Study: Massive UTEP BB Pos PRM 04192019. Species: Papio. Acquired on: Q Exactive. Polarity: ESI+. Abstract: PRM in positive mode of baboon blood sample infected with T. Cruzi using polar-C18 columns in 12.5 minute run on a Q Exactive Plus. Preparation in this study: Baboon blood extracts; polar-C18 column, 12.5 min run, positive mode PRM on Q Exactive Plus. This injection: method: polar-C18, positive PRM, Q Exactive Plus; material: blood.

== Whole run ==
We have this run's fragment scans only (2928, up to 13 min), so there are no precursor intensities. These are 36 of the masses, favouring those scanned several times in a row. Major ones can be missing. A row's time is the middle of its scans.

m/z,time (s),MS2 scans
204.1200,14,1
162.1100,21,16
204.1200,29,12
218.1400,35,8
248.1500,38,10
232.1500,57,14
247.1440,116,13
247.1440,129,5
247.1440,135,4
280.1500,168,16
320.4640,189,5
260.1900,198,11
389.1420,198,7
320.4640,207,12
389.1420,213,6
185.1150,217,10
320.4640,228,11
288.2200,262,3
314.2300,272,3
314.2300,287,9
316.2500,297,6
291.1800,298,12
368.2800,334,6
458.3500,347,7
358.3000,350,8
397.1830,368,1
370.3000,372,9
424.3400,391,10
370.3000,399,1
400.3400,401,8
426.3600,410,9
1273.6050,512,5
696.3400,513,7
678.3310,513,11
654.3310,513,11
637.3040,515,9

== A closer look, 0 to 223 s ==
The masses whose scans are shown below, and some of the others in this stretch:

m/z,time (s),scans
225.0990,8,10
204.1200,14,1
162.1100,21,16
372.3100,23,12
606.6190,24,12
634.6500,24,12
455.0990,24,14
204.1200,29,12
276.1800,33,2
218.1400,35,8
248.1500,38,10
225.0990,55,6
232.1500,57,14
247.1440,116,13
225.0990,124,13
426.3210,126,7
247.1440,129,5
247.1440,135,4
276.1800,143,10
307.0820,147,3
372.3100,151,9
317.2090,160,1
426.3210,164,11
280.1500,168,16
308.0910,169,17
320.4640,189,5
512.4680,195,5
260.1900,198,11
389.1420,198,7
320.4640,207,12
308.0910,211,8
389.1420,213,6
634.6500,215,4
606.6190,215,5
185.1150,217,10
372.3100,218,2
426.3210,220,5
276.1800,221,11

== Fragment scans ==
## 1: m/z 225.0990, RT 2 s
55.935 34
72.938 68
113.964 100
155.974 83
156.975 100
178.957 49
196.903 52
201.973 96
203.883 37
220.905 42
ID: Reads as inorganic or metal-containing ion.

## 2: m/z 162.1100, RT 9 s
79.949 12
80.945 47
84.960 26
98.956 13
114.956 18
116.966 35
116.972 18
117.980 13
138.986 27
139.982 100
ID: Reads as inorganic or metal-containing ion.

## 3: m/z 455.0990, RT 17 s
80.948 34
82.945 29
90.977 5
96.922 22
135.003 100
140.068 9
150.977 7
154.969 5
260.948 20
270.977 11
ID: Reads as inorganic or metal-containing ion.

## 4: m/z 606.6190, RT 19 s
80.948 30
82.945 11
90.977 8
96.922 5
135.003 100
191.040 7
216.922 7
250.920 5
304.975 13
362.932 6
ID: Reads as inorganic or metal-containing ion.

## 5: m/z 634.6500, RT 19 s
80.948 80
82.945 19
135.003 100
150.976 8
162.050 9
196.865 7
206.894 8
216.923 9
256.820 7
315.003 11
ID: Reads as inorganic or metal-containing ion.

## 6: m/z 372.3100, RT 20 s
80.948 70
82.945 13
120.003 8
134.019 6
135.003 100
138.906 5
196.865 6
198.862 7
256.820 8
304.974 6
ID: Best ion formula, uncertain: C21H42NO4+. A better scan would help confirm this. Some main peaks are unassigned, so the spectrum may be mixed.

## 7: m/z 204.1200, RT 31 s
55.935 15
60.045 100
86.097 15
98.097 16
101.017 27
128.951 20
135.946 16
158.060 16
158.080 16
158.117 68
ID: Reads as inorganic or metal-containing ion. A better scan would help confirm this.

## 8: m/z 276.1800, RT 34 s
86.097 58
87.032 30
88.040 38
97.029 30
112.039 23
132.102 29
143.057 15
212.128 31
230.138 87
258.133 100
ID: Reads as inorganic or metal-containing ion. A better scan would help confirm this.

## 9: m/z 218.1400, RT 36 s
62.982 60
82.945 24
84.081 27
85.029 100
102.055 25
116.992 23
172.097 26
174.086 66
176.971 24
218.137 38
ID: Ion formula C10H20NO4+; adduct and structure open. A better scan would help confirm this.

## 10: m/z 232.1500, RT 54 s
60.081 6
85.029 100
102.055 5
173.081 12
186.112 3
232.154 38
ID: Fragments with one fitting formula: 60.081 C3H10N+. No formula scored well. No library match.

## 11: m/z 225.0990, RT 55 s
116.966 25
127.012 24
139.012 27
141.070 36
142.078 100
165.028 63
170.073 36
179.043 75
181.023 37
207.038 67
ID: No formula scored well. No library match.

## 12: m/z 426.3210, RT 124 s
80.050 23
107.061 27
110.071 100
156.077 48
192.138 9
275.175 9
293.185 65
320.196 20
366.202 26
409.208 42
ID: Best ion formula, uncertain: C24H44NO5+.

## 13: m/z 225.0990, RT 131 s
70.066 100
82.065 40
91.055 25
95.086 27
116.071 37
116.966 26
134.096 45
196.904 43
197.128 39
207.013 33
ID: Fragments with one fitting formula: 116.071 C5H10NO2+, 95.086 C7H11+, 91.055 C7H7+, 82.065 C5H8N+, 70.066 C4H8N+. Possible markers: 91.055 (benzyl or tropylium), 70.066 (proline immonium). No formula scored well. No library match.

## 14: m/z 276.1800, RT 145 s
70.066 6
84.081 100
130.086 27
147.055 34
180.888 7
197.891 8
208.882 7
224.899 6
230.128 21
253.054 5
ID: Reads as inorganic or metal-containing ion. A better scan would help confirm this.

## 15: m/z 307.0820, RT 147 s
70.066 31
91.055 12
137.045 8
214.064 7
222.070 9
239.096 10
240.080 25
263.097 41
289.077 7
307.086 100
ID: Fragments with one fitting formula: 91.055 C7H7+, 70.066 C4H8N+. Possible markers: 91.055 (benzyl or tropylium), 70.066 (proline immonium). No formula scored well. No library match.

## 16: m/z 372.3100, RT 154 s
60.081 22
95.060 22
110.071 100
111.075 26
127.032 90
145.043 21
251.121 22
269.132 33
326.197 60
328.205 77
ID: Ion formula C21H42NO4+; adduct and structure open. A better scan would help confirm this. Some main peaks are unassigned, so the spectrum may be mixed.

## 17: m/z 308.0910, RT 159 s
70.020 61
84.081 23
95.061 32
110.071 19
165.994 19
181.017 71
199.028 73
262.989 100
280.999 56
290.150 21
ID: Fragments with one fitting formula: 95.061 C5H7N2+, 84.081 C5H10N+. Possible markers: 84.081 (lysine or pipecolate immonium). No formula scored well. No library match.

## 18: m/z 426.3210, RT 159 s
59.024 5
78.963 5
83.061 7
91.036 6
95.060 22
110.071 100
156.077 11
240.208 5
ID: Best ion formula, uncertain: C24H44NO5+. A better scan would help confirm this.

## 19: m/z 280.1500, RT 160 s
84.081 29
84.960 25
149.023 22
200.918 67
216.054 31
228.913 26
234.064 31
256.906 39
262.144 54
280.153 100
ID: Reads as inorganic or metal-containing ion. A better scan would help confirm this.

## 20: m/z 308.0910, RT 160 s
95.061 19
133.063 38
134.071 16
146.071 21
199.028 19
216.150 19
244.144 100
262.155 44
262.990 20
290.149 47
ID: Fragments with one fitting formula: 95.061 C5H7N2+. No formula scored well. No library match.

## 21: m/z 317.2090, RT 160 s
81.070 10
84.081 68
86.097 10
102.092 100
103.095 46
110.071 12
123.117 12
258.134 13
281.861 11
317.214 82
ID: Fragments with one fitting formula: 123.117 C9H15+, 86.097 C5H12N+, 84.081 C5H10N+, 81.070 C6H9+. Possible markers: 84.081 (lysine or pipecolate immonium). No formula scored well. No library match.

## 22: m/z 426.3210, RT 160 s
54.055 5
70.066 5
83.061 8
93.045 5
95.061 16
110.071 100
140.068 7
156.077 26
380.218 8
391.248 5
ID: Tentatively cholic acid, CC(CCC(=O)O)C1CCC2C3C(O)CC4CC(O)CCC4(C)C3CC(O)C12C (C24H40O5, [M+NH4]+). A better scan would help confirm this.
Possible structures for C24H40O5 [M+NH4]+ (probability):
cholic acid, CC(CCC(=O)O)C1CCC2C3C(O)CC4CC(O)CCC4(C)C3CC(O)C12C: 0.60
not listed: 0.40

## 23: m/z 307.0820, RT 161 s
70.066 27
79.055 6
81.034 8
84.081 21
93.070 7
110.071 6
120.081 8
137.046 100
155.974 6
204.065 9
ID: Fragments with one fitting formula: 120.081 C8H10N+, 93.070 C7H9+, 84.081 C5H10N+, 79.055 C6H7+, 70.066 C4H8N+. Possible markers: 84.081 (lysine or pipecolate immonium), 70.066 (proline immonium). No formula scored well. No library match.

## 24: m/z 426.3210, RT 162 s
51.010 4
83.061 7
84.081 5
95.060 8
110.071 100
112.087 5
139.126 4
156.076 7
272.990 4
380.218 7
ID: Best ion formula, uncertain: C24H44NO5+. A better scan would help confirm this.

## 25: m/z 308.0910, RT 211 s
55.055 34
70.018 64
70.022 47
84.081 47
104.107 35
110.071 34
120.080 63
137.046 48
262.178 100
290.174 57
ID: Best ion formula, uncertain: C17H11N5Na+. A better scan would help confirm this.

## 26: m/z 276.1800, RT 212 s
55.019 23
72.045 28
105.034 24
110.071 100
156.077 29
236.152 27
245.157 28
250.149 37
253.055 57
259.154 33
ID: Ion formula C13H26NO5+; adduct and structure open. A better scan would help confirm this.

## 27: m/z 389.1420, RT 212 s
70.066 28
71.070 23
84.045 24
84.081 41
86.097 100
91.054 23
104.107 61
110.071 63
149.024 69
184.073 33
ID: Fragments with one fitting formula: 104.107 C5H14NO+, 86.097 C5H12N+, 84.081 C5H10N+, 84.045 C4H6NO+, 70.066 C4H8N+. Possible markers: 104.107 (choline), 84.081 (lysine or pipecolate immonium), 84.045 (glutamate or glutamine fragment). No formula scored well. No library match.

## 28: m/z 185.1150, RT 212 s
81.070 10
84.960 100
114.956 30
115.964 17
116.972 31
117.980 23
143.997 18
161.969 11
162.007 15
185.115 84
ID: Reads as inorganic or metal-containing ion. A better scan would help confirm this.

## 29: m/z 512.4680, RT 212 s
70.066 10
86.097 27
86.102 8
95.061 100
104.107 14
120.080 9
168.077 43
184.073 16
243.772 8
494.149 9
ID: Fragments with one fitting formula: 104.107 C5H14NO+, 95.061 C5H7N2+, 86.097 C5H12N+, 70.066 C4H8N+. No formula scored well. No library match.

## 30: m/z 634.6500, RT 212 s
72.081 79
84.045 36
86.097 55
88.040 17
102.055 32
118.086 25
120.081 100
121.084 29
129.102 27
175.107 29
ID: Candidate ion formulas, none certain: C42H84NO2+, score 0.61. If C42H84NO2+: fragments: 120.081 C8H10N+, 118.086 C5H12NO2+, 102.055 C4H8NO2+, 88.040 C3H6NO2+, 86.097 C5H12N+, 84.045 C4H6NO+, 72.081 C4H10N+. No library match.

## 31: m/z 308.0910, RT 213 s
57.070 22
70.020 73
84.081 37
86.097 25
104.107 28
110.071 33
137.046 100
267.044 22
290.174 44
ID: Best ion formula, uncertain: C17H11N5Na+. A better scan would help confirm this.

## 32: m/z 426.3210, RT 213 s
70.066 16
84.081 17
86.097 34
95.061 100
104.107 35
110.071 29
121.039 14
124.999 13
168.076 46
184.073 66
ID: Fragments with one fitting formula: 104.107 C5H14NO+, 95.061 C5H7N2+, 86.097 C5H12N+, 84.081 C5H10N+, 70.066 C4H8N+. Possible markers: 104.107 (choline), 84.081 (lysine or pipecolate immonium), 70.066 (proline immonium). No formula scored well. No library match.

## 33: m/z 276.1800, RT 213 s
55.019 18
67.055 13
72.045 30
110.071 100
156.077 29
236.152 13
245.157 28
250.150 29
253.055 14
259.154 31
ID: Ion C13H26NO5+, likely [M+H]+ of C13H25NO5; structure open. A better scan would help confirm this.
Peak assignments:
55.019 C3H3O+
67.055 C5H7+
72.045 C3H6NO+
236.152 C10H22NO5+
259.154 C13H23O5+

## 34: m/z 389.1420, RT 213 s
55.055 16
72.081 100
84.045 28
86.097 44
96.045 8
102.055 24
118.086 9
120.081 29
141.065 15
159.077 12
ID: Fragments with one fitting formula: 120.081 C8H10N+, 118.086 C5H12NO2+, 102.055 C4H8NO2+, 86.097 C5H12N+, 84.045 C4H6NO+, 72.081 C4H10N+, 55.055 C4H7+. Possible markers: 120.081 (phenylalanine immonium), 84.045 (glutamate or glutamine fragment). No formula scored well. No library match.

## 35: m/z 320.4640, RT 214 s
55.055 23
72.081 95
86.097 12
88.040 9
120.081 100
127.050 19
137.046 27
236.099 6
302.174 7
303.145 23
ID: Fragments with one fitting formula: 120.081 C8H10N+, 88.040 C3H6NO2+, 86.097 C5H12N+, 72.081 C4H10N+, 55.055 C4H7+. Possible markers: 120.081 (phenylalanine immonium). No formula scored well. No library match.

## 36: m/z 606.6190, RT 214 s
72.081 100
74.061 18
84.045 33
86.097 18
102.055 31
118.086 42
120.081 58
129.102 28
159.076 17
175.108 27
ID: Candidate ion formulas, none certain: C40H80NO2+, score 0.53. If C40H80NO2+: assigned ions: 120.081 C8H10N+, 118.086 C5H12NO2+, 102.055 C4H8NO2+, 86.097 C5H12N+, 84.045 C4H6NO+, 74.061 C3H8NO+, 72.081 C4H10N+. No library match.

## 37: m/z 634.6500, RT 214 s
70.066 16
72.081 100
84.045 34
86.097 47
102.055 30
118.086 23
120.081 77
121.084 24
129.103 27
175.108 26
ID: Candidate ion formulas, none certain: C42H84NO2+, score 0.65. If C42H84NO2+: assigned product ions: 120.081 C8H10N+, 118.086 C5H12NO2+, 102.055 C4H8NO2+, 86.097 C5H12N+, 84.045 C4H6NO+, 72.081 C4H10N+, 70.066 C4H8N+. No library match.

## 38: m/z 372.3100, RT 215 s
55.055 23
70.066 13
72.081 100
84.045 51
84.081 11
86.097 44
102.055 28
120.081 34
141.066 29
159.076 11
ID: Best ion formula, uncertain: C21H42NO4+. This spectrum alone may not be enough to confirm it.
Peak assignments:
55.055 C4H7+
70.066 C4H8N+
72.081 C4H10N+
84.045 C4H6NO+
84.081 C5H10N+
86.097 C5H12N+
102.055 C4H8NO2+
120.081 C8H10N+

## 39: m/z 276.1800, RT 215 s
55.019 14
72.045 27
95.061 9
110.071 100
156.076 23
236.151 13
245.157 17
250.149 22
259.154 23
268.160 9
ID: Ion C13H26NO5+, likely [M+H]+ of C13H25NO5; structure open. A better scan would help confirm this.
Peak assignments:
55.019 C3H3O+
72.045 C3H6NO+
236.151 C10H22NO5+
259.154 C13H23O5+

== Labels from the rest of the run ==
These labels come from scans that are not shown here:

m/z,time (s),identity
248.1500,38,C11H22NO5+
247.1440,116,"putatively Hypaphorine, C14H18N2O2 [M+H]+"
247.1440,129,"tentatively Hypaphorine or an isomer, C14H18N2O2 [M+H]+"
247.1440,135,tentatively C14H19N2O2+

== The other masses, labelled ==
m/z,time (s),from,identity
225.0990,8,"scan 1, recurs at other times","probably an inorganic or metal-containing ion (perhaps background, or a peak's tail)"
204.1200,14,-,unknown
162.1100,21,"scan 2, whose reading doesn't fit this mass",unknown
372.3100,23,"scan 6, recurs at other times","tentatively C21H42NO4+ (the spectrum may be mixed) (perhaps background, or a peak's tail)"
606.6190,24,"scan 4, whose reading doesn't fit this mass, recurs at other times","unknown (perhaps background, or a peak's tail)"
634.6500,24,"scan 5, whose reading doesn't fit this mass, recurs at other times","unknown (perhaps background, or a peak's tail)"
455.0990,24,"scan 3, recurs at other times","probably an inorganic or metal-containing ion (perhaps background, or a peak's tail)"
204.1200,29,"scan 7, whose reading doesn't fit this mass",unknown
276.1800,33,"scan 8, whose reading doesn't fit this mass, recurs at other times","unknown (perhaps background, or a peak's tail)"
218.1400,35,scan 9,probably C10H20NO4+
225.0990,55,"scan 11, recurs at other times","unknown (perhaps background, or a peak's tail)"
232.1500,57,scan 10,unknown
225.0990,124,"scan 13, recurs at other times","unknown (perhaps background, or a peak's tail)"
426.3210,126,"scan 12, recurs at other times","tentatively C24H44NO5+ (perhaps background, or a peak's tail)"
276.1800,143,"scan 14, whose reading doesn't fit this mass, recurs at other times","unknown (perhaps background, or a peak's tail)"
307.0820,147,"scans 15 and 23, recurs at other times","unknown (perhaps background, or a peak's tail)"
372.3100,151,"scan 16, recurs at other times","probably C21H42NO4+ (the spectrum may be mixed) (perhaps background, or a peak's tail)"
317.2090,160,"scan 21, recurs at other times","unknown (perhaps background, or a peak's tail)"
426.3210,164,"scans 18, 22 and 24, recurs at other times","tentatively cholic acid, C24H40O5 [M+NH4]+ (perhaps background, or a peak's tail)"
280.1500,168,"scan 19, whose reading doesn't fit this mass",unknown
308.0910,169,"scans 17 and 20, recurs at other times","unknown (perhaps background, or a peak's tail)"
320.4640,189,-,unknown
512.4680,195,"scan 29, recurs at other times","unknown (perhaps background, or a peak's tail)"
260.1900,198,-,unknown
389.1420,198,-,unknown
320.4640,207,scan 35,unknown
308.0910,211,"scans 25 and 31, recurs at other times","tentatively C17H11N5Na+ (perhaps background, or a peak's tail)"
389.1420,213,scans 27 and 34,unknown
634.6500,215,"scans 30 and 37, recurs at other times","unknown (perhaps background, or a peak's tail)"
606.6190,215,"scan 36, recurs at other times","unknown (perhaps background, or a peak's tail)"
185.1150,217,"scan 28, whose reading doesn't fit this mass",unknown
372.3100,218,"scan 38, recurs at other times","tentatively C21H42NO4+ (perhaps background, or a peak's tail)"
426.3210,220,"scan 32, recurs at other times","unknown (perhaps background, or a peak's tail)"
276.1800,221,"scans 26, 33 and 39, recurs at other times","probably C13H25NO5 [M+H]+ (perhaps background, or a peak's tail)"